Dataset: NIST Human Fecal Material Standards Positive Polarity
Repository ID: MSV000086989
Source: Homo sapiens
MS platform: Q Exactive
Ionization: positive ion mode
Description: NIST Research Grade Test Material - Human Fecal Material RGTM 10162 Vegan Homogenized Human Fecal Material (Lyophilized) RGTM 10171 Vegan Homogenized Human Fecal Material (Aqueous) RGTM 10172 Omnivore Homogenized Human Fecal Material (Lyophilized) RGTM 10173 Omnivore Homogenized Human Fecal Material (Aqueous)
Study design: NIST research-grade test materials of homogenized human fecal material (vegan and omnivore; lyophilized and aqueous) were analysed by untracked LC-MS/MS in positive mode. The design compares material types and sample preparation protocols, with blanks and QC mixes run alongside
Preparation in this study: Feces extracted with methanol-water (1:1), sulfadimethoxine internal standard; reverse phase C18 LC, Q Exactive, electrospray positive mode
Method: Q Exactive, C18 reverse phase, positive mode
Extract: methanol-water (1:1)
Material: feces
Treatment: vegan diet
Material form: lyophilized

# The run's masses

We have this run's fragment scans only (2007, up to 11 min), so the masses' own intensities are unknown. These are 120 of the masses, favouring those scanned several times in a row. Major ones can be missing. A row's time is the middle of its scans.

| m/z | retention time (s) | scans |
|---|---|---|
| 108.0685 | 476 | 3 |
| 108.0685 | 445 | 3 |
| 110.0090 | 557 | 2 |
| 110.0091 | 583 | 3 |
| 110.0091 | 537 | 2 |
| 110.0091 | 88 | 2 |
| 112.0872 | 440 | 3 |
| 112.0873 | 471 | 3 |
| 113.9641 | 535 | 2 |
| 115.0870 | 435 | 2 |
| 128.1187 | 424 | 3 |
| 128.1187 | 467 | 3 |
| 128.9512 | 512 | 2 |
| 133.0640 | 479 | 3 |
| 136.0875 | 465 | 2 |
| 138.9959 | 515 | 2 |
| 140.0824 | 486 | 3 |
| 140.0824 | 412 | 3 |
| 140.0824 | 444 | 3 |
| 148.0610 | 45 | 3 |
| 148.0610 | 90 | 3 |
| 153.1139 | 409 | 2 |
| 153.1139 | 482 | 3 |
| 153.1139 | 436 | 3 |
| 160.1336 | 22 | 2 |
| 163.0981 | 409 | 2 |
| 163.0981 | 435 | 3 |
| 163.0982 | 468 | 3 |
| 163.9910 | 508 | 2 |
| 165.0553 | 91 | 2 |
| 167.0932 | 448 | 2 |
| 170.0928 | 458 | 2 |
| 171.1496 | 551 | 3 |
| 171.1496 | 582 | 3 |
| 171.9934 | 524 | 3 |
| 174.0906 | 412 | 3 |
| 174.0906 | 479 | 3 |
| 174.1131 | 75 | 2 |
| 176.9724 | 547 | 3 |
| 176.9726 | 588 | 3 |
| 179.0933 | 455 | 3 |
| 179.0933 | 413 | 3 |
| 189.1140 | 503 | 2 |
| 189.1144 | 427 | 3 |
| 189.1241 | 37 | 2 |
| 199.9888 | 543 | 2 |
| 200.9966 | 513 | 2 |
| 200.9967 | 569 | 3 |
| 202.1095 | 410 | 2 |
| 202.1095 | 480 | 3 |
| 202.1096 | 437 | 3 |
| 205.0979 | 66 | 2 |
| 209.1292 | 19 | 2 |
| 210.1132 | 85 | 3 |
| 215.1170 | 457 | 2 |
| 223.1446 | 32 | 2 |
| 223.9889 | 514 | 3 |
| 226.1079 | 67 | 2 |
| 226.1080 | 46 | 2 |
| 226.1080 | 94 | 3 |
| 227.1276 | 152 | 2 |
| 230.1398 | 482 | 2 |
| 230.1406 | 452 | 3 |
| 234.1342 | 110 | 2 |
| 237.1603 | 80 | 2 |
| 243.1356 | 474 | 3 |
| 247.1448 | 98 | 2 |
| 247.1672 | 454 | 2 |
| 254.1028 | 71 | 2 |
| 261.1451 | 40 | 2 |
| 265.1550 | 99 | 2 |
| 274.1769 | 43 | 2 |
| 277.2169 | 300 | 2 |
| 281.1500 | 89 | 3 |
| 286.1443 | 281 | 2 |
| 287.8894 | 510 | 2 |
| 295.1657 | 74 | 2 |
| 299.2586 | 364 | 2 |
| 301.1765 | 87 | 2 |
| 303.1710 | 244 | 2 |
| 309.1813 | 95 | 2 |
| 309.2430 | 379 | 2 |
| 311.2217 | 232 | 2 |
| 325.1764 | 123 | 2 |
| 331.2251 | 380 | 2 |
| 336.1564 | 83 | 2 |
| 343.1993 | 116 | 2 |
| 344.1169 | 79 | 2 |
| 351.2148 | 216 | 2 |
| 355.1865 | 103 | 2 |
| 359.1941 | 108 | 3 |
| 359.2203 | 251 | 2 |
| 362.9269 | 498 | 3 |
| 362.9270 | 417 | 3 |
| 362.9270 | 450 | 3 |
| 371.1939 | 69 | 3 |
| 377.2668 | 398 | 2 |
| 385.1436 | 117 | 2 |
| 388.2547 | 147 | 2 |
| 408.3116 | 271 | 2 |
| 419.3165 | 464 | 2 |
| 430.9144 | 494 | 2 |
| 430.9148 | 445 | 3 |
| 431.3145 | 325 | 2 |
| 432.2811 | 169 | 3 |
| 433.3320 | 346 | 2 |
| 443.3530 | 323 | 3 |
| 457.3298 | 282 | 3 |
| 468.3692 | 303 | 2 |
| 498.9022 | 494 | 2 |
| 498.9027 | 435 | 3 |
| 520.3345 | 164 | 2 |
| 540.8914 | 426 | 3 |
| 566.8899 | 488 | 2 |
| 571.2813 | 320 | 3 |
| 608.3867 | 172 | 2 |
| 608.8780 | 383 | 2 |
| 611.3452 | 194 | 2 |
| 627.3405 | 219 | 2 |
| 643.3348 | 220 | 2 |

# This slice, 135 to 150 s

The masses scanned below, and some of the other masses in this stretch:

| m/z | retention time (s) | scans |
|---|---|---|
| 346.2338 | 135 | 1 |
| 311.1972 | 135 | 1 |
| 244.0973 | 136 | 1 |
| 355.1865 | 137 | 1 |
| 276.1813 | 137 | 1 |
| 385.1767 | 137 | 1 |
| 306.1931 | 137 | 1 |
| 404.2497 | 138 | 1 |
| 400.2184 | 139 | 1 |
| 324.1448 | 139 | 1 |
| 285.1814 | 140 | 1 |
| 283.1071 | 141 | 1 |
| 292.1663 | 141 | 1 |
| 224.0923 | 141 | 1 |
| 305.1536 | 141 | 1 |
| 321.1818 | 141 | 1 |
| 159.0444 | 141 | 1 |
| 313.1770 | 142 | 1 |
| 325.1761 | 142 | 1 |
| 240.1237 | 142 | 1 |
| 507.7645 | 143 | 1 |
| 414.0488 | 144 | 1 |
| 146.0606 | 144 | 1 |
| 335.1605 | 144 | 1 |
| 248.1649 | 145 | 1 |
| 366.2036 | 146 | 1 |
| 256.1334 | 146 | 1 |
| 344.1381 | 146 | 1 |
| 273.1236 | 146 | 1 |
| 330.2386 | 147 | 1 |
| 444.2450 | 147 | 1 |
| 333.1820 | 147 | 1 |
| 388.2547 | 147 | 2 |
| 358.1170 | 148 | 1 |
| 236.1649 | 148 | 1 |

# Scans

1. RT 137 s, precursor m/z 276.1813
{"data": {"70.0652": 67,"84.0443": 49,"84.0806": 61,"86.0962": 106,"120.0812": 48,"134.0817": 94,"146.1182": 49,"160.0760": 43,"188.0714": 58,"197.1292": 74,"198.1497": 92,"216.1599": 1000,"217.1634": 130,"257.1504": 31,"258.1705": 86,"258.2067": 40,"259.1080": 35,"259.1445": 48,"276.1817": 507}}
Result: C13H26NO5+; most likely C13H25NO5 as [M+H]+. No structure assigned. Estimated probability 0.88.
Annotated peaks:
  70.0652: C4H8N+
  84.0443: C4H6NO+ (C9H20O4 lost)
  84.0806: C5H10N+ (C8H16O5 lost)
  86.0962: C5H12N+ (C8H14O5 lost)
  120.0812: C8H10N+
  134.0817: C5H12NO3+ (C8H14O2 lost)
  146.1182: C7H16NO2+ (C6H10O3 lost)
  160.0760: C10H10NO+
  198.1497: C11H20NO2+ (C2H6O3 lost)
  216.1599: C11H22NO3+ (C2H4O2 lost)
  258.1705: C13H24NO4+ (H2O lost)
  276.1817: C13H26NO5+ (precursor)

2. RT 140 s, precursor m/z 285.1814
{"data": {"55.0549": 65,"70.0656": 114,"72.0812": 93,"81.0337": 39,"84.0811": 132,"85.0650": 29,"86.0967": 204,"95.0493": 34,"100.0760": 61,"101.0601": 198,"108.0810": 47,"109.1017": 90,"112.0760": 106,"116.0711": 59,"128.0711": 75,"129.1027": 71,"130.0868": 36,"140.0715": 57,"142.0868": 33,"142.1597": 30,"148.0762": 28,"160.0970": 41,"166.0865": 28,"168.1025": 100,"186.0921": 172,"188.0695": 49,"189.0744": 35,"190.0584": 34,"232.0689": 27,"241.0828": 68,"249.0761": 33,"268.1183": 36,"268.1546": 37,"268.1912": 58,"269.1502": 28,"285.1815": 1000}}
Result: Best ion formula, uncertain: C14H25N2O4+. Estimated probability 0.56.
Annotated peaks:
  55.0549: C4H7+
  70.0656: C4H8N+
  72.0812: C4H10N+
  81.0337: C5H5O+
  84.0811: C5H10N+
  85.0650: C5H9O+
  86.0967: C5H12N+ (C9H13NO4 lost)
  95.0493: C6H7O+ (C8H18N2O3 lost)
  100.0760: C5H10NO+ (C9H15NO3 lost)
  101.0601: C5H9O2+ (C9H16N2O2 lost)
  108.0810: C7H10N+ (C7H15NO4 lost)
  109.1017: C8H13+ (C6H12N2O4 lost)
  112.0760: C6H10NO+ (C8H15NO3 lost)
  116.0711: C5H10NO2+ (C9H15NO2 lost)
  128.0711: C6H10NO2+ (C8H15NO2 lost)
  129.1027: C6H13N2O+ (C8H12O3 lost)
  130.0868: C6H12NO2+ (C8H13NO2 lost)
  140.0715: C7H10NO2+ (C7H15NO2 lost)
  142.0868: C7H12NO2+ (C7H13NO2 lost)
  142.1597: C9H20N+ (C5H5NO4 lost)
  148.0762: C9H10NO+
  160.0970: C7H14NO3+ (C7H11NO lost)
  166.0865: C9H12NO2+ (C5H13NO2 lost)
  168.1025: C9H14NO2+ (C5H11NO2 lost)
  186.0921: C12H12NO+
  268.1546: C14H22NO4+ (NH3 lost)
  269.1502: C13H21N2O4+ (CH4 lost)
  285.1815: C14H25N2O4+ (precursor)

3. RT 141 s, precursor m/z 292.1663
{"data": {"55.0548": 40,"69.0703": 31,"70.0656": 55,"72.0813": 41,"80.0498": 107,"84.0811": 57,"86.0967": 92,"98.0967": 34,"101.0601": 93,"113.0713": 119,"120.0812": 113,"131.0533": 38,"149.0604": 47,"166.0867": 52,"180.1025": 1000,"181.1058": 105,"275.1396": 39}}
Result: Best ion formula, uncertain: C15H22N3O3+. Estimated probability 0.68.
Annotated peaks:
  55.0548: C4H7+
  70.0656: C4H8N+
  72.0813: C4H10N+
  80.0498: C5H6N+
  84.0811: C5H10N+
  86.0967: C5H12N+
  101.0601: C5H9O2+ (C10H13N3O lost)
  113.0713: C5H9N2O+ (C10H13NO2 lost)
  120.0812: C8H10N+ (C7H12N2O3 lost)
  149.0604: C9H9O2+ (C6H13N3O lost)
  166.0867: C9H12NO2+ (C6H10N2O lost)
  180.1025: C10H14NO2+ (C5H8N2O lost)

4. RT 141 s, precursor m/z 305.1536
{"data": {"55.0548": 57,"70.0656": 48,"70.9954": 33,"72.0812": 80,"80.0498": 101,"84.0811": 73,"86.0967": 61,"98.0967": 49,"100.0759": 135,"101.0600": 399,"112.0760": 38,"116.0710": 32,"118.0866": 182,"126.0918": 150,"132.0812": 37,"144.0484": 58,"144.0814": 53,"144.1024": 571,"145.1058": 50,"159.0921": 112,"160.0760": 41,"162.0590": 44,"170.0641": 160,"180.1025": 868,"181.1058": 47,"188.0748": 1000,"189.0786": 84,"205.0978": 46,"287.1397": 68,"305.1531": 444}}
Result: C13H25N2O4S+; most likely C13H24N2O4S as [M+H]+. No structure assigned. Estimated probability 0.80.
Annotated peaks:
  55.0548: C4H7+
  70.0656: C4H8N+
  72.0812: C4H10N+
  80.0498: C5H6N+
  84.0811: C5H10N+
  86.0967: C5H12N+
  98.0967: C6H12N+
  100.0759: C5H10NO+
  101.0600: C5H9O2+
  118.0866: C5H12NO2+ (C8H13NO2S lost)
  126.0918: C7H12NO+ (C6H13NO3S lost)
  144.0484: C6H10NOS+ (C7H15NO3 lost)
  144.0814: C10H10N+
  144.1024: C7H14NO2+ (C6H11NO2S lost)
  159.0921: C10H11N2+
  160.0760: C10H10NO+
  162.0590: C6H12NO2S+ (C7H13NO2 lost)
  170.0641: C8H12NOS+ (C5H13NO3 lost)
  180.1025: C10H14NO2+
  188.0748: C8H14NO2S+ (C5H11NO2 lost)
  205.0978: C11H13N2O2+
  305.1531: C13H25N2O4S+ (precursor)

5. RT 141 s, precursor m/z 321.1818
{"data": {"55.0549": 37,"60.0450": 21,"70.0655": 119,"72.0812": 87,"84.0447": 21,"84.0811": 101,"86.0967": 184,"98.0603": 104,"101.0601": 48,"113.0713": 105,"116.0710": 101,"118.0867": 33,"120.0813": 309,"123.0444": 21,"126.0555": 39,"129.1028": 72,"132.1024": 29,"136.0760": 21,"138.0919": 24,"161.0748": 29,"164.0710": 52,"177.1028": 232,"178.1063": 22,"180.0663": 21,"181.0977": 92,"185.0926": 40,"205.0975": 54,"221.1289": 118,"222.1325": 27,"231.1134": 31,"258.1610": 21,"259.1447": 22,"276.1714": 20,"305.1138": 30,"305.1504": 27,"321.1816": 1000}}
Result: Best ion formula, uncertain: C17H25N2O4+. This ion alone may not settle the call. Estimated probability 0.73.
Annotated peaks:
  55.0549: C4H7+
  60.0450: C2H6NO+
  70.0655: C4H8N+
  72.0812: C4H10N+
  84.0447: C4H6NO+
  84.0811: C5H10N+
  86.0967: C5H12N+
  98.0603: C5H8NO+
  101.0601: C5H9O2+
  113.0713: C5H9N2O+
  116.0710: C5H10NO2+
  118.0867: C5H12NO2+
  120.0813: C8H10N+
  123.0444: C7H7O2+ (C10H18N2O2 lost)
  126.0555: C6H8NO2+ (C11H17NO2 lost)
  129.1028: C6H13N2O+ (C11H12O3 lost)
  132.1024: C6H14NO2+ (C11H11NO2 lost)
  136.0760: C8H10NO+ (C9H15NO3 lost)
  138.0919: C8H12NO+ (C9H13NO3 lost)
  164.0710: C9H10NO2+ (C8H15NO2 lost)
  177.1028: C10H13N2O+ (C7H12O3 lost)
  180.0663: C9H10NO3+ (C8H15NO lost)
  181.0977: C9H13N2O2+ (C8H12O2 lost)
  185.0926: C8H13N2O3+ (C9H12O lost)
  205.0975: C11H13N2O2+ (C6H12O2 lost)
  221.1289: C12H17N2O2+ (C5H8O2 lost)
  231.1134: C13H15N2O2+ (C4H10O2 lost)
  259.1447: C15H19N2O2+ (C2H6O2 lost)
  305.1504: C16H21N2O4+ (CH4 lost)
  321.1816: C17H25N2O4+ (precursor)

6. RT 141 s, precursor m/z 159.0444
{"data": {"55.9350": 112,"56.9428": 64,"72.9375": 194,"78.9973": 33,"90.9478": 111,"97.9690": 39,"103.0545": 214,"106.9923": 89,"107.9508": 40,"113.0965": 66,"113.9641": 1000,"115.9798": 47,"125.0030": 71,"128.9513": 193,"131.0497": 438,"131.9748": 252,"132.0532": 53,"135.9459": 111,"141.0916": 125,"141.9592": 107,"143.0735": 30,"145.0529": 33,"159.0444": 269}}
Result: Best ion formula, uncertain: C10H7O2+. Possibly formed in the source. Some main peaks are unassigned, so the spectrum may be mixed.

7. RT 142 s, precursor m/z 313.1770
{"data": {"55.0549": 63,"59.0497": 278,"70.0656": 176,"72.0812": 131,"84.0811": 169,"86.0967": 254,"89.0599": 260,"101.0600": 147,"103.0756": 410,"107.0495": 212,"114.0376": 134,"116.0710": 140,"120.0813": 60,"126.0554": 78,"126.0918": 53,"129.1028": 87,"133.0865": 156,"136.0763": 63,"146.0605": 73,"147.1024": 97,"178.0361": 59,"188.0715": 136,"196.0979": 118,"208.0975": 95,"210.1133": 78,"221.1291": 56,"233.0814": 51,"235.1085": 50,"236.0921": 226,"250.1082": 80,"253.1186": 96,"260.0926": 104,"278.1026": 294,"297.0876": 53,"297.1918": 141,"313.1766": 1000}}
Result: Best ion formula, uncertain: C15H25N2O5+. This ion alone may not settle the call. Estimated probability 0.87.
Annotated peaks:
  55.0549: C4H7+
  59.0497: C3H7O+
  70.0656: C4H8N+
  72.0812: C4H10N+
  84.0811: C5H10N+
  86.0967: C5H12N+
  89.0599: C4H9O2+
  101.0600: C5H9O2+
  103.0756: C5H11O2+
  107.0495: C7H7O+
  116.0710: C5H10NO2+ (C10H15NO3 lost)
  120.0813: C8H10N+ (C7H15NO5 lost)
  126.0554: C6H8NO2+ (C9H17NO3 lost)
  126.0918: C7H12NO+ (C8H13NO4 lost)
  129.1028: C6H13N2O+ (C9H12O4 lost)
  133.0865: C6H13O3+ (C9H12N2O2 lost)
  136.0763: C8H10NO+ (C7H15NO4 lost)
  146.0605: C9H8NO+
  147.1024: C7H15O3+ (C8H10N2O2 lost)
  196.0979: C10H14NO3+ (C5H11NO2 lost)
  208.0975: C11H14NO3+ (C4H11NO2 lost)
  210.1133: C11H16NO3+ (C4H9NO2 lost)
  221.1291: C12H17N2O2+ (C3H8O3 lost)
  235.1085: C12H15N2O3+
  236.0921: C12H14NO4+
  250.1082: C13H16NO4+
  253.1186: C12H17N2O4+ (C3H8O lost)
  313.1766: C15H25N2O5+ (precursor)

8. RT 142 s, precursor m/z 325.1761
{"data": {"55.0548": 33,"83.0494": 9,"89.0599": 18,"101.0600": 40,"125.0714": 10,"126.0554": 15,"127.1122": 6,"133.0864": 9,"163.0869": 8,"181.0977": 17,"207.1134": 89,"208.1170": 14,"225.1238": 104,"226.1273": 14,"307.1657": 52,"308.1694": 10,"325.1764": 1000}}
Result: Best ion formula, uncertain: C16H25N2O5+. Estimated probability 0.80.
Annotated peaks:
  55.0548: C4H7+
  83.0494: C5H7O+
  89.0599: C4H9O2+
  101.0600: C5H9O2+
  125.0714: C6H9N2O+
  126.0554: C6H8NO2+ (C10H17NO3 lost)
  127.1122: C8H15O+ (C8H10N2O4 lost)
  133.0864: C6H13O3+ (C10H12N2O2 lost)
  163.0869: C9H11N2O+ (C7H14O4 lost)
  181.0977: C9H13N2O2+ (C7H12O3 lost)
  207.1134: C11H15N2O2+ (C5H10O3 lost)
  225.1238: C11H17N2O3+ (C5H8O2 lost)
  307.1657: C16H23N2O4+ (H2O lost)
  325.1764: C16H25N2O5+ (precursor)

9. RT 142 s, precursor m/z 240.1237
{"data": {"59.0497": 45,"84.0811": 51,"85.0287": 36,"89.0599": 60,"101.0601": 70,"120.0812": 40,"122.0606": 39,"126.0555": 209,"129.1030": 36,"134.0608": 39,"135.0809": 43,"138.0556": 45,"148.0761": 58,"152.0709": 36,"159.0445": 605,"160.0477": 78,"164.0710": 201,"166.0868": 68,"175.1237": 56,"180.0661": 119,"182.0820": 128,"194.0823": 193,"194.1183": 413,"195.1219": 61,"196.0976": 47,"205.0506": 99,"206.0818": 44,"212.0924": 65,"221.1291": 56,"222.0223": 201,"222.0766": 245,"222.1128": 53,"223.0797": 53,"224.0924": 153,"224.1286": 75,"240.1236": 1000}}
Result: C12H18NO4+; most likely C12H17NO4 as [M+H]+. No structure assigned. Estimated probability 0.84.
Annotated peaks:
  59.0497: C3H7O+ (C9H11NO3 lost)
  84.0811: C5H10N+ (C7H8O4 lost)
  85.0287: C4H5O2+ (C8H13NO2 lost)
  89.0599: C4H9O2+ (C8H9NO2 lost)
  101.0601: C5H9O2+ (C7H9NO2 lost)
  120.0812: C8H10N+ (C4H8O4 lost)
  122.0606: C7H8NO+ (C5H10O3 lost)
  126.0555: C6H8NO2+ (C6H10O2 lost)
  134.0608: C8H8NO+ (C4H10O3 lost)
  135.0809: C9H11O+ (C3H7NO3 lost)
  138.0556: C7H8NO2+ (C5H10O2 lost)
  148.0761: C9H10NO+ (C3H8O3 lost)
  152.0709: C8H10NO2+ (C4H8O2 lost)
  159.0445: C10H7O2+
  164.0710: C9H10NO2+ (C3H8O2 lost)
  166.0868: C9H12NO2+ (C3H6O2 lost)
  180.0661: C9H10NO3+ (C3H8O lost)
  182.0820: C9H12NO3+ (C3H6O lost)
  194.0823: C10H12NO3+ (C2H6O lost)
  194.1183: C11H16NO2+ (CH2O2 lost)
  196.0976: C10H14NO3+ (C2H4O lost)
  206.0818: C11H12NO3+
  212.0924: C10H14NO4+ (C2H4 lost)
  222.1128: C12H16NO3+ (H2O lost)
  224.0924: C11H14NO4+ (CH4 lost)
  240.1236: C12H18NO4+ (precursor)

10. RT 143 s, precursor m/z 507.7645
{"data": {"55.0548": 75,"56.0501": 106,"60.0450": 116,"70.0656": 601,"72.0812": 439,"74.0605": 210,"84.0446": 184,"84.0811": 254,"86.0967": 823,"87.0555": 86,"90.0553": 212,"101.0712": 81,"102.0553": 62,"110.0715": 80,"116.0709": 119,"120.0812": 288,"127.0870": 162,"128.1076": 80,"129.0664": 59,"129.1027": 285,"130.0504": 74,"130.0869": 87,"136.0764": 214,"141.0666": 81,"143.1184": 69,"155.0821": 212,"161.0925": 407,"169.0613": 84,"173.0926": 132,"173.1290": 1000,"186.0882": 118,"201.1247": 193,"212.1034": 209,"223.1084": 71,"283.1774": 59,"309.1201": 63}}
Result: By mass alone: 173.1290 C8H17N2O2+, 173.0926 C7H13N2O3+, 169.0613 C7H9N2O3+, 161.0925 C6H13N2O3+, 155.0821 C7H11N2O2+, 143.1184 C7H15N2O+, 141.0666 C6H9N2O2+, 136.0764 C8H10NO+, 130.0869 C6H12NO2+, 130.0504 C5H8NO3+, 129.1027 C6H13N2O+, 129.0664 C5H9N2O2+, 128.1076 C7H14NO+, 127.0870 C6H11N2O+, 120.0812 C8H10N+, 116.0709 C5H10NO2+, 110.0715 C5H8N3+, 102.0553 C4H8NO2+, 101.0712 C4H9N2O+, 90.0553 C3H8NO2+, 87.0555 C3H7N2O+, 86.0967 C5H12N+, 84.0811 C5H10N+, 84.0446 C4H6NO+, 74.0605 C3H8NO+, 72.0812 C4H10N+, 70.0656 C4H8N+, 60.0450 C2H6NO+, 56.0501 C3H6N+, 55.0548 C4H7+.

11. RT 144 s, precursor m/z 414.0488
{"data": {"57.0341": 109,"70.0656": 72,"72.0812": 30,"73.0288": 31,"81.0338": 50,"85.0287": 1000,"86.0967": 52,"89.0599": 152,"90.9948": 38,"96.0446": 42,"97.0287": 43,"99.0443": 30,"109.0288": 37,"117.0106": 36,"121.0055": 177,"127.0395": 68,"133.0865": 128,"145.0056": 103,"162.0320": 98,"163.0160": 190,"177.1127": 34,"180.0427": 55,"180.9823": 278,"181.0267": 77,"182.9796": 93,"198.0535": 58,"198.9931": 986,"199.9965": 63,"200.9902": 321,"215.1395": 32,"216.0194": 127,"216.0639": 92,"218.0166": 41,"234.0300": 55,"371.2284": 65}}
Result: [M+NH4]+ of C12H19Cl3O8; probably Sucralose, OCC1OC(OC2(CCl)OC(CCl)C(O)C2O)C(O)C(O)C1Cl or a near isomer. Estimated probability 0.88.
Possible structures for C12H19Cl3O8 [M+NH4]+ (probability):
  Sucralose, OCC1OC(OC2(CCl)OC(CCl)C(O)C2O)C(O)C(O)C1Cl, p=46%
  OCC1OC(CCl)(OC2OC(CCl)C(Cl)C(O)C2O)C(O)C1O, p=8%
  OC1C(CCl)OC(OC2(CCl)OC(CCl)C(O)C2O)C(O)C1O, p=6%
  OCC1(OC2OC(CCl)C(Cl)C(O)C2O)OC(CCl)C(O)C1O, p=5%
  other, p=35%
Annotated peaks:
  57.0341: C3H5O+
  81.0338: C5H5O+
  85.0287: C4H5O2+
  89.0599: C4H9O2+
  97.0287: C5H5O2+
  121.0055: C4H6ClO2+
  127.0395: C6H7O3+
  133.0865: C6H13O3+
  145.0056: C6H6ClO2+
  162.0320: C6H9ClNO2+
  163.0160: C6H8ClO3+
  180.0427: C6H11ClNO3+
  180.9823: C6H7Cl2O2+
  181.0267: C6H10ClO4+
  198.0535: C6H13ClNO4+
  198.9931: C6H9Cl2O3+
  216.0194: C6H12Cl2NO3+ (C6H11ClO5 lost)
  216.0639: C6H15ClNO5+ (C6H8Cl2O3 lost)
  234.0300: C6H14Cl2NO4+ (C6H9ClO4 lost)

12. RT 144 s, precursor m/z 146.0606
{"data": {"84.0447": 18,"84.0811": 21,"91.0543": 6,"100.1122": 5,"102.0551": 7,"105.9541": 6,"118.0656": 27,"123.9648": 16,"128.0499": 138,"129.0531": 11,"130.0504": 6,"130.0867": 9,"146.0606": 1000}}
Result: Ion formula C9H8NO+; adduct and structure open. A better scan would help confirm this. Estimated probability 0.93.
Annotated peaks:
  91.0543: C7H7+ (C2HNO lost)
  118.0656: C8H8N+ (CO lost)
  128.0499: C9H6N+ (H2O lost)
  146.0606: C9H8NO+ (precursor)

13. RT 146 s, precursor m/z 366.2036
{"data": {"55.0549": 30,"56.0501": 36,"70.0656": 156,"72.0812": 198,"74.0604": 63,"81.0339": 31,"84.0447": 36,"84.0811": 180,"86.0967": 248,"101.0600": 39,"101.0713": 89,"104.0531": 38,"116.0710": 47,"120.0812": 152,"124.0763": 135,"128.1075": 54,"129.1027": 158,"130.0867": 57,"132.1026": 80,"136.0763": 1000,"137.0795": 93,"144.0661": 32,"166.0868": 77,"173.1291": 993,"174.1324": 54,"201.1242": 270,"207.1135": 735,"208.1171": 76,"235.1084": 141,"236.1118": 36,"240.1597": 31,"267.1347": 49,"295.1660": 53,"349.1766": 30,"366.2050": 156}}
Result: [M+H]+ of C18H27N3O5; a weak lead is Thr-Val-Phe, CC(C)C(NC(=O)C(N)C(C)O)C(=O)NC(Cc1ccccc1)C(=O)O or something close to it. Estimated probability 0.57.
Annotated peaks:
  70.0656: C4H8N+
  72.0812: C4H10N+
  74.0604: C3H8NO+
  84.0811: C5H10N+
  86.0967: C5H12N+
  101.0713: C4H9N2O+
  116.0710: C5H10NO2+
  120.0812: C8H10N+
  124.0763: C7H10NO+
  128.1075: C7H14NO+
  129.1027: C6H13N2O+
  130.0867: C6H12NO2+
  132.1026: C6H14NO2+
  136.0763: C8H10NO+
  166.0868: C9H12NO2+
  173.1291: C8H17N2O2+ (C10H11NO3 lost)
  201.1242: C9H17N2O3+ (C9H11NO2 lost)
  207.1135: C11H15N2O2+ (C7H13NO3 lost)
  235.1084: C12H15N2O3+ (C6H13NO2 lost)
  267.1347: C13H19N2O4+ (C5H9NO lost)
  295.1660: C15H23N2O4+ (C3H5NO lost)
  366.2050: C18H28N3O5+ (precursor)

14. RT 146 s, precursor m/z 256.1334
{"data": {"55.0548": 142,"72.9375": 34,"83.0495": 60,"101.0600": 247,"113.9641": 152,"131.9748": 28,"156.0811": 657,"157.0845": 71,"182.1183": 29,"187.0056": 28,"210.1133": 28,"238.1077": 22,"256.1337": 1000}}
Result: C16H18NO2+; most likely C16H18NO2 as [M]+. No structure assigned. Estimated probability 0.90. Class: Pyridines and derivatives.
Possible structures for C16H18NO2 [M]+ (probability):
  O=C(O)CCCC[n+]1ccc(-c2ccccc2)cc1 (in silico), p=18%
  O=C(O)CCCC[n+]1cccc(-c2ccccc2)c1 (in silico), p=3%
  other, p=79%
Annotated peaks:
  55.0548: C4H7+
  83.0495: C5H7O+ (C11H11NO lost)
  101.0600: C5H9O2+ (C11H9N lost)
  156.0811: C11H10N+ (C5H8O2 lost)
  256.1337: C16H18NO2+ (precursor)

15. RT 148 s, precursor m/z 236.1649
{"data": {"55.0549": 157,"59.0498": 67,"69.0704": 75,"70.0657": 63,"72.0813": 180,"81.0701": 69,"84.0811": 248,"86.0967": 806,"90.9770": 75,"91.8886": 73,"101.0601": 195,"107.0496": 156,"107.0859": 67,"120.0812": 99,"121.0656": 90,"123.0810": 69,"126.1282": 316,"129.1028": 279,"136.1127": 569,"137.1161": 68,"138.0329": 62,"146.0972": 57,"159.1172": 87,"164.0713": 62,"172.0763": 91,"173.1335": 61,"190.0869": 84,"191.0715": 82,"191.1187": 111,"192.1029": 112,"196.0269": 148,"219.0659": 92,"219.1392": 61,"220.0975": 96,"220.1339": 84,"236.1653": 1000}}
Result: Ion formula C14H22NO2+; adduct and structure open. Estimated probability 0.93.
Annotated peaks:
  55.0549: C4H7+ (C10H15NO2 lost)
  59.0498: C3H7O+ (C11H15NO lost)
  69.0704: C5H9+ (C9H13NO2 lost)
  70.0657: C4H8N+ (C10H14O2 lost)
  72.0813: C4H10N+ (C10H12O2 lost)
  81.0701: C6H9+ (C8H13NO2 lost)
  84.0811: C5H10N+ (C9H12O2 lost)
  86.0967: C5H12N+ (C9H10O2 lost)
  101.0601: C5H9O2+ (C9H13N lost)
  107.0496: C7H7O+ (C7H15NO lost)
  107.0859: C8H11+ (C6H11NO2 lost)
  120.0812: C8H10N+ (C6H12O2 lost)
  121.0656: C8H9O+ (C6H13NO lost)
  123.0810: C8H11O+ (C6H11NO lost)
  126.1282: C8H16N+ (C6H6O2 lost)
  136.1127: C9H14N+ (C5H8O2 lost)
  146.0972: C10H12N+ (C4H10O2 lost)
  159.1172: C12H15+ (C2H7NO2 lost)
  164.0713: C9H10NO2+ (C5H12 lost)
  173.1335: C13H17+ (CH5NO2 lost)
  192.1029: C11H14NO2+ (C3H8 lost)
  219.1392: C14H19O2+ (NH3 lost)
  220.1339: C13H18NO2+ (CH4 lost)
  236.1653: C14H22NO2+ (precursor)

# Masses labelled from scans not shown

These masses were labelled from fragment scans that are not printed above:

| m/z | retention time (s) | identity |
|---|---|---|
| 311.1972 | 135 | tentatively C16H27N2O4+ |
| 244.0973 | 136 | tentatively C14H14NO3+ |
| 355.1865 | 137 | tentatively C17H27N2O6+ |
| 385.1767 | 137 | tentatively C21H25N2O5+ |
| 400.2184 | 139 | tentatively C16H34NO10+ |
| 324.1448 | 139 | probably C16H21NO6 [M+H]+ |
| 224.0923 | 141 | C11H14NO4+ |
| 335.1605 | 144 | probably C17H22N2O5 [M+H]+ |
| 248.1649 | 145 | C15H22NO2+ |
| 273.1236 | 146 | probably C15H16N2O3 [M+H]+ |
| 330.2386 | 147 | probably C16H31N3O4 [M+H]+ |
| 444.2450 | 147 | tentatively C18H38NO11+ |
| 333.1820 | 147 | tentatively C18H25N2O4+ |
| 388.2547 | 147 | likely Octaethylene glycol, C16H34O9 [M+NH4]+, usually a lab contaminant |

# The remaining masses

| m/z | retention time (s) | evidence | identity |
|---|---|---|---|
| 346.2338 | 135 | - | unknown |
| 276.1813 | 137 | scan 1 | probably C13H25NO5 [M+H]+ |
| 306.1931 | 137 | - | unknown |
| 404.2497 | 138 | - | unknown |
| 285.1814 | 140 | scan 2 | tentatively C14H25N2O4+ |
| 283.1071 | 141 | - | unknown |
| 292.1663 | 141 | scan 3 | tentatively C15H22N3O3+ |
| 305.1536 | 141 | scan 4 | probably C13H24N2O4S [M+H]+ |
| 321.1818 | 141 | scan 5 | tentatively C17H25N2O4+ |
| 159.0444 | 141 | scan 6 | tentatively C10H7O2+ (the spectrum may be mixed) |
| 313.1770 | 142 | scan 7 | tentatively C15H25N2O5+ |
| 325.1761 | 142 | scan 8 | tentatively C16H25N2O5+ |
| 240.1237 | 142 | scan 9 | probably C12H17NO4 [M+H]+ |
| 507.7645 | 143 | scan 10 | unknown |
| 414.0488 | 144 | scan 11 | likely Sucralose or an isomer, C12H19Cl3O8 [M+NH4]+ |
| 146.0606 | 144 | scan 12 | probably C9H8NO+ |
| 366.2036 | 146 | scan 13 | tentatively Thr-Val-Phe or an isomer, C18H27N3O5 [M+H]+ |
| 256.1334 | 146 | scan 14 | probably C16H18NO2 [M]+ |
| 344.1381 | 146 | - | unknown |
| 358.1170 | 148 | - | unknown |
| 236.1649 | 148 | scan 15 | C14H22NO2+ |